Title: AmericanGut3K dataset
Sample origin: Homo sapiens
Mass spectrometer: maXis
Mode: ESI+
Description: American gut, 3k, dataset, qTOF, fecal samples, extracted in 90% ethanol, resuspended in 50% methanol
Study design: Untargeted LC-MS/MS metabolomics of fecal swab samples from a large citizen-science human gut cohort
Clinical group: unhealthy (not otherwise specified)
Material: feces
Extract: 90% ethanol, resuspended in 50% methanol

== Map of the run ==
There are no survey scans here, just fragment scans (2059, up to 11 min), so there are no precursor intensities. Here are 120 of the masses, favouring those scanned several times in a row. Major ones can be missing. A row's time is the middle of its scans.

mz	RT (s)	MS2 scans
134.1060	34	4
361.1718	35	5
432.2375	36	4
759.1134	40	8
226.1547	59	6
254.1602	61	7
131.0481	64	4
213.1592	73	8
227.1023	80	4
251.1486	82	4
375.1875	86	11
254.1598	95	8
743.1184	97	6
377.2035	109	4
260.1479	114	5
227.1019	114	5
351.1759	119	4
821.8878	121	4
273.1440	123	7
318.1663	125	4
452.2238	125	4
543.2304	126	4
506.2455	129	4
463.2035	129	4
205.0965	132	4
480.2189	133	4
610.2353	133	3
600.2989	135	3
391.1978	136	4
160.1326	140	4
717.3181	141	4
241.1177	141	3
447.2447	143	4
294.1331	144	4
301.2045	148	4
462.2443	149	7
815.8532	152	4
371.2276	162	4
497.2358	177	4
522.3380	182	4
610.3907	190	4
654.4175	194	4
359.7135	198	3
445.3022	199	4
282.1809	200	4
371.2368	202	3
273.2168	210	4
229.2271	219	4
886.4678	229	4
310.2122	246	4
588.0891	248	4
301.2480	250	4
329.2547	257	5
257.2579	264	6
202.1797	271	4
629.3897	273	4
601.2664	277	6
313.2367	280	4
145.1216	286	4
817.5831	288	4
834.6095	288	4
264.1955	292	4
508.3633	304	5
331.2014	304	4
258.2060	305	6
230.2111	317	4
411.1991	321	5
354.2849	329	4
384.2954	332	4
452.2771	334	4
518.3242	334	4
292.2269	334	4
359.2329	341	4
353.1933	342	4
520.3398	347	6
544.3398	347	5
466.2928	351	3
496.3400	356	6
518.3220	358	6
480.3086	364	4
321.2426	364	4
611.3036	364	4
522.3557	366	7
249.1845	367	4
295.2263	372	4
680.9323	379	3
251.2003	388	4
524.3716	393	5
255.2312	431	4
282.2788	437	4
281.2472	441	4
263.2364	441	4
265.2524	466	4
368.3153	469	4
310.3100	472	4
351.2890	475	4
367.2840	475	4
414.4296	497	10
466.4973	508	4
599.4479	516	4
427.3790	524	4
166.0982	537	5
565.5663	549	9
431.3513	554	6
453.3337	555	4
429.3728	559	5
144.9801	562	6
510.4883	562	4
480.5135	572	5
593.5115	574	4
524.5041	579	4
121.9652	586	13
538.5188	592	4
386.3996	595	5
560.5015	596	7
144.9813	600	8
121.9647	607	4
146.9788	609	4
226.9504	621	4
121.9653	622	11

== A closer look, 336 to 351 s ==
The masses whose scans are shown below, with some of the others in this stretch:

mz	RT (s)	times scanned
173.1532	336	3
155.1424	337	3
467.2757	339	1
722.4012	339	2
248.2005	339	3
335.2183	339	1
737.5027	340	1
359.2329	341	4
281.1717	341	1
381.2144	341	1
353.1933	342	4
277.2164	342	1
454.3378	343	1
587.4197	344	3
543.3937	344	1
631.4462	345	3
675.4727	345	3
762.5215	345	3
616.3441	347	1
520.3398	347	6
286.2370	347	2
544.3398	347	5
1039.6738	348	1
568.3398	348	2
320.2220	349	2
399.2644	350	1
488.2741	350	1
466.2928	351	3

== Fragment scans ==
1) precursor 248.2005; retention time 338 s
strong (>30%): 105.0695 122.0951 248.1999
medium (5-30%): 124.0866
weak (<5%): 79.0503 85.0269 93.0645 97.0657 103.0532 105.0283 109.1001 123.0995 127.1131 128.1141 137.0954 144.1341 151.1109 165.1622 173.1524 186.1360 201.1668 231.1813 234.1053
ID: Best ion formula, uncertain: C16H26NO+. Another ion of the same compound would help confirm this.
Peak formulas, by exact mass: m/z 103.0532 C8H7+ | m/z 105.0695 C8H9+ | m/z 122.0951 C8H12N+ | m/z 248.1999 precursor

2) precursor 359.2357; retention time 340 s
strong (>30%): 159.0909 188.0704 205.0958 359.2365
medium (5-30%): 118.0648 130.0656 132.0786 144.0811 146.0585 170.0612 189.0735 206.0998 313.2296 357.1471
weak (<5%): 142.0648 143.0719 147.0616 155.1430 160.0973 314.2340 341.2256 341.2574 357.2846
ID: Small ions: 159.0909 C10H11N2+, 118.0648 C8H8N+.

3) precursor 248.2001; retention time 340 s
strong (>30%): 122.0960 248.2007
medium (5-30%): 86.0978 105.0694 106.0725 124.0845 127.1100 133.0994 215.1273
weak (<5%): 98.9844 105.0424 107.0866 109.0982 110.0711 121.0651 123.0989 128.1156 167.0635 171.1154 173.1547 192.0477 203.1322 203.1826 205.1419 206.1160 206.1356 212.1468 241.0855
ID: Tentatively N-(2-phenylethyl)octanamide, CCCCCCCC(=O)NCCc1ccccc1 or a related isomer (C16H25NO, [M+H]+).
Peak formulas, by exact mass: m/z 105.0694 C8H9+ | m/z 122.0960 C8H12N+ | m/z 133.0994 C10H13+ | m/z 171.1154 C13H15+ | m/z 248.2007 precursor
Possible structures for C16H25NO [M+H]+ (probability): N-(2-phenylethyl)octanamide, CCCCCCCC(=O)NCCc1ccccc1 (0.31) | N-(2,6-dimethylphenyl)octanamide, CCCCCCCC(=O)Nc1c(C)cccc1C (0.04) | other (0.65)

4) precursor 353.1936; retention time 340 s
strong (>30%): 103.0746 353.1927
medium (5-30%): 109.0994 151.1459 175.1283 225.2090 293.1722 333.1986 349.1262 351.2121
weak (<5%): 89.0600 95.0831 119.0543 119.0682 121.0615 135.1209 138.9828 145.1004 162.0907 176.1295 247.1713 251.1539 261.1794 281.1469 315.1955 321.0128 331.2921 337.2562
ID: Best ion formula, uncertain: C17H30NaO6+. A better scan would help confirm this.

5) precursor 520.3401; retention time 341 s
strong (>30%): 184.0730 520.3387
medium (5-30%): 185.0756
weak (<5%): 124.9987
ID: Probably LPC 18:2, C26H50NO7P, as [M+H]+.
Peak formulas, by exact mass: m/z 124.9987 C2H6O4P+ | m/z 184.0730 C5H15NO4P+

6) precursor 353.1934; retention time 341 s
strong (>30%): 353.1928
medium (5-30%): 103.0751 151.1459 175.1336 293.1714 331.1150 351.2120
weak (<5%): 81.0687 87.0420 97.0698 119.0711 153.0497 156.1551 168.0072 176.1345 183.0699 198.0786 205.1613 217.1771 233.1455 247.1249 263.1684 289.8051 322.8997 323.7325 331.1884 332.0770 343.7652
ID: Best ion formula, uncertain: C17H30NaO6+.

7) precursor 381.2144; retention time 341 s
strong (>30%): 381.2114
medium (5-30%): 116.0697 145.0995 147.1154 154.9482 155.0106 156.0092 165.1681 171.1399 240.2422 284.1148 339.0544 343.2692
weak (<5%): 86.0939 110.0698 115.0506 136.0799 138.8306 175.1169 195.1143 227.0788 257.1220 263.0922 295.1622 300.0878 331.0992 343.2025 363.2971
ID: The ion is C21H30N2NaO3+. Another ion of the same compound would help confirm this.

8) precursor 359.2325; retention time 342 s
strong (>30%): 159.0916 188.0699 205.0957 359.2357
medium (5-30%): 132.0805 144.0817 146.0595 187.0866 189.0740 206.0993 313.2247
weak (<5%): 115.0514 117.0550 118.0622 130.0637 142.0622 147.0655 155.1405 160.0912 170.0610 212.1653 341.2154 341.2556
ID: C10:0 N-Acyl Tryptophan, C21H30N2O3, [M+H]+, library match (level 2). SMILES CCCCCCCCCC(=O)NC(Cc1c[nH]c2ccccc12)C(=O)O A positional isomer or stereoisomer could give the same spectrum.
Peak formulas, by exact mass: m/z 130.0637 C9H8N+ indolylmethyl (quinolinium) | m/z 132.0805 C9H10N+ from *Cc1c[nH]c2ccccc12 | m/z 146.0595 C9H8NO+ | m/z 159.0916 C10H11N2+ tryptophan immonium | m/z 188.0699 C11H10NO2+ from *C(Cc1c[nH]c2ccccc12)C(=O)O | m/z 205.0957 C11H13N2O2+ from *NC(Cc1c[nH]c2ccccc12)C(=O)O | m/z 313.2247 C20H29N2O+ (loss of CH2O2)

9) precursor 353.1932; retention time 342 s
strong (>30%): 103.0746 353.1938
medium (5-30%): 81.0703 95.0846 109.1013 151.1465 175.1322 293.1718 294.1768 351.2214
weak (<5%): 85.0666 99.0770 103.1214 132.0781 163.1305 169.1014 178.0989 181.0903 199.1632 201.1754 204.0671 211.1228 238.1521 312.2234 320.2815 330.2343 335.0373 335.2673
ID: Mass differences fit C2H4O2 to 293.1718. Small ions: 151.1465 C11H19+, 103.0746 C5H11O2+, 95.0846 C7H11+.

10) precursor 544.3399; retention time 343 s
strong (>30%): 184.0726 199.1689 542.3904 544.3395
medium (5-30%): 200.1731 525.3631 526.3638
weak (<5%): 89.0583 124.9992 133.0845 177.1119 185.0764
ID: Tentatively the lipid LPC 20:4 (C28H50NO7P, [M+H]+).
Peak formulas, by exact mass: m/z 184.0726 C5H15NO4P+ | m/z 199.1689 C12H23O2+ | m/z 544.3395 precursor

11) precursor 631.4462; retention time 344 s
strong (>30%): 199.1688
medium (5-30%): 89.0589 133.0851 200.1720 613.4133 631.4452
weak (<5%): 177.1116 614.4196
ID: Small ions: 133.0851 C6H13O3+, 89.0589 C4H9O2+.

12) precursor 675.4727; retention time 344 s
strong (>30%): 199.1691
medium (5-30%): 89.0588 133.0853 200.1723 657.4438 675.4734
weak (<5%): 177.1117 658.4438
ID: Best ion formula, uncertain: C32H68NO13+. The selected precursor is its M+1 isotope peak.

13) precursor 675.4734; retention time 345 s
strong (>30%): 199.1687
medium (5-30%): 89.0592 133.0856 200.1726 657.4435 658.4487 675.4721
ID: Best ion formula, uncertain: C32H68NO13+. The selected precursor is its M+1 isotope peak.

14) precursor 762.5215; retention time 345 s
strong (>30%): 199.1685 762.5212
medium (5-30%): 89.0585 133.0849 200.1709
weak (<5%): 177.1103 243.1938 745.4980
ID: Likely CCCCCCCCCC(=O)OCCOCCOCCOCCOCCOCCOCCOCCOCCOCCOCCOCCOCCO (C36H72O15, [M+NH4]+). Class: Fatty Acyls.
Peak formulas, by exact mass: m/z 89.0585 C4H9O2+ from *CCOCCO | m/z 133.0849 C6H13O3+ from *CCOCCOCCO | m/z 199.1685 C12H23O2+ from *CCOC(=O)CCCCCCCCC | m/z 762.5212 precursor
Possible structures for C36H72O15 [M+NH4]+ (probability): CCCCCCCCCC(=O)OCCOCCOCCOCCOCCOCCOCCOCCOCCOCCOCCOCCOCCO (0.73) | other (0.27)

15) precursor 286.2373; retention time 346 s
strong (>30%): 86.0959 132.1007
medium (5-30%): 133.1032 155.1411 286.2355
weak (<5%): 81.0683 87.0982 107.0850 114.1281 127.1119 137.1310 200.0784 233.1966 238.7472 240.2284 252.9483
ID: Likely formula C16H31NO3 ([M+H]+, ion C16H32NO3+). A better scan would help confirm this.
Peak formulas, by exact mass: m/z 86.0959 C5H12N+ | m/z 132.1007 C6H14NO2+ | m/z 286.2355 precursor

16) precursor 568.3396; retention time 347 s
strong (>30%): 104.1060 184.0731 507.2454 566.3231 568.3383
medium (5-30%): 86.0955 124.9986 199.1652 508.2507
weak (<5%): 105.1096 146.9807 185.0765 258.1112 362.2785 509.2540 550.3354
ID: Probably LPC 22:6, C30H50NO7P, as [M+H]+.
Peak formulas, by exact mass: m/z 86.0955 C5H12N+ | m/z 104.1060 C5H14NO+ | m/z 124.9986 C2H6O4P+ | m/z 184.0731 C5H15NO4P+ | m/z 568.3383 precursor

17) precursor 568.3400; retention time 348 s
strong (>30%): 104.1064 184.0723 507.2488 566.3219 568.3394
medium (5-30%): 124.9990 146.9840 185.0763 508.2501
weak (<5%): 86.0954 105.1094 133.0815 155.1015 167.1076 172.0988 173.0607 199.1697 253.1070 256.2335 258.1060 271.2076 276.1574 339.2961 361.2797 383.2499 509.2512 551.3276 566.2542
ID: Probably LPC 22:6, C30H50NO7P, as [M+H]+.
Peak formulas, by exact mass: m/z 86.0954 C5H12N+ | m/z 104.1064 C5H14NO+ | m/z 124.9990 C2H6O4P+ | m/z 146.9840 C4H4O4P+ | m/z 184.0723 C5H15NO4P+ | m/z 568.3394 precursor

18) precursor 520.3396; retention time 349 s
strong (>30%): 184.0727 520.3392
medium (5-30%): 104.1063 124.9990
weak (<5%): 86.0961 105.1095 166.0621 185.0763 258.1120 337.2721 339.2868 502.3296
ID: [M+H]+ of LPC 18:2, C26H50NO7P (rule-based lipid annotation).
Peak formulas, by exact mass: m/z 86.0961 C5H12N+ | m/z 104.1063 C5H14NO+ | m/z 124.9990 C2H6O4P+ | m/z 184.0727 C5H15NO4P+ | m/z 337.2721 C21H37O3+ | m/z 520.3392 precursor

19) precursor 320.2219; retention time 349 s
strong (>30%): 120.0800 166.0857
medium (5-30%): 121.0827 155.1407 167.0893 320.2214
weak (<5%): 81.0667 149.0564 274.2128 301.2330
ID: [M+H]+, C19H29NO3, c1ccccc1CC(NC(=O)CCCCCCCCC)C(=O)O, Phe-C10:0 [level 2].
Peak formulas, by exact mass: m/z 120.0800 C8H10N+ phenylalanine immonium | m/z 166.0857 C9H12NO2+ from *NC(Cc1ccccc1)C(=O)O | m/z 320.2214 precursor

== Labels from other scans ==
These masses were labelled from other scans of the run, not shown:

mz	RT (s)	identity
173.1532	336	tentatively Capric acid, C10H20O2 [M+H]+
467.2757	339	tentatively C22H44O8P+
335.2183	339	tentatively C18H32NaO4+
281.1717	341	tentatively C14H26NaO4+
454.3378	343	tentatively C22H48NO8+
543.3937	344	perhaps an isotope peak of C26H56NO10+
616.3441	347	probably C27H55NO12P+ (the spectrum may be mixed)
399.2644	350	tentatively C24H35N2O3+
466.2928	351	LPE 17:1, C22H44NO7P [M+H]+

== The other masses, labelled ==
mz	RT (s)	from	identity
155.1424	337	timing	probably [M+H-H2O]+ of the molecule that gives 173.1532 (tentatively Capric acid)
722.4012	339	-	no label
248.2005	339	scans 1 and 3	tentatively N-(2-phenylethyl)octanamide or an isomer, C16H25NO [M+H]+
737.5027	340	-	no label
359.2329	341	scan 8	putatively C10:0 N-Acyl Tryptophan, C21H30N2O3 [M+H]+
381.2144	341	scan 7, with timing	probably [M+Na]+ of the molecule that gives 359.2329 (putatively C10:0 N-Acyl Tryptophan)
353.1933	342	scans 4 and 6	tentatively C17H30NaO6+
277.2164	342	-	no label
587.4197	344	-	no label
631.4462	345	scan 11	no label
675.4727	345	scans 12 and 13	perhaps an isotope peak of C32H68NO13+
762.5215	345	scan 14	likely CCCCCCCCCC(=O)OCCOCCOCCOCCOCCOCCOCCOCCOCCOCCOCCOCCOCCO, C36H72O15 [M+NH4]+, usually a lab contaminant
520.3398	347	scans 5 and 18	likely LPC 18:2, C26H50NO7P [M+H]+
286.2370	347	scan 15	probably C16H31NO3 [M+H]+
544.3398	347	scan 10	tentatively LPC 20:4, C28H50NO7P [M+H]+
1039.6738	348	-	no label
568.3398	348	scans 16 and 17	likely LPC 22:6, C30H50NO7P [M+H]+
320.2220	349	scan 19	putatively Phe-C10:0, C19H29NO3 [M+H]+
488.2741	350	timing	probably [M+Na]+ of the molecule that gives 466.2928 (LPE 17:1)

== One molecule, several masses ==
- At 336 s, 2 masses probably come from one molecule, tentatively Capric acid (C10H20O2): 173.1532 [M+H]+ and 155.1424 [M+H-H2O]+.
- At 341 s, 2 masses probably come from one molecule, putatively C10:0 N-Acyl Tryptophan (C21H30N2O3): 359.2329 [M+H]+ and 381.2144 [M+Na]+.
- At 351 s, 2 masses probably come from one molecule, LPE 17:1 (C22H44NO7P): 466.2928 [M+H]+ and 488.2741 [M+Na]+.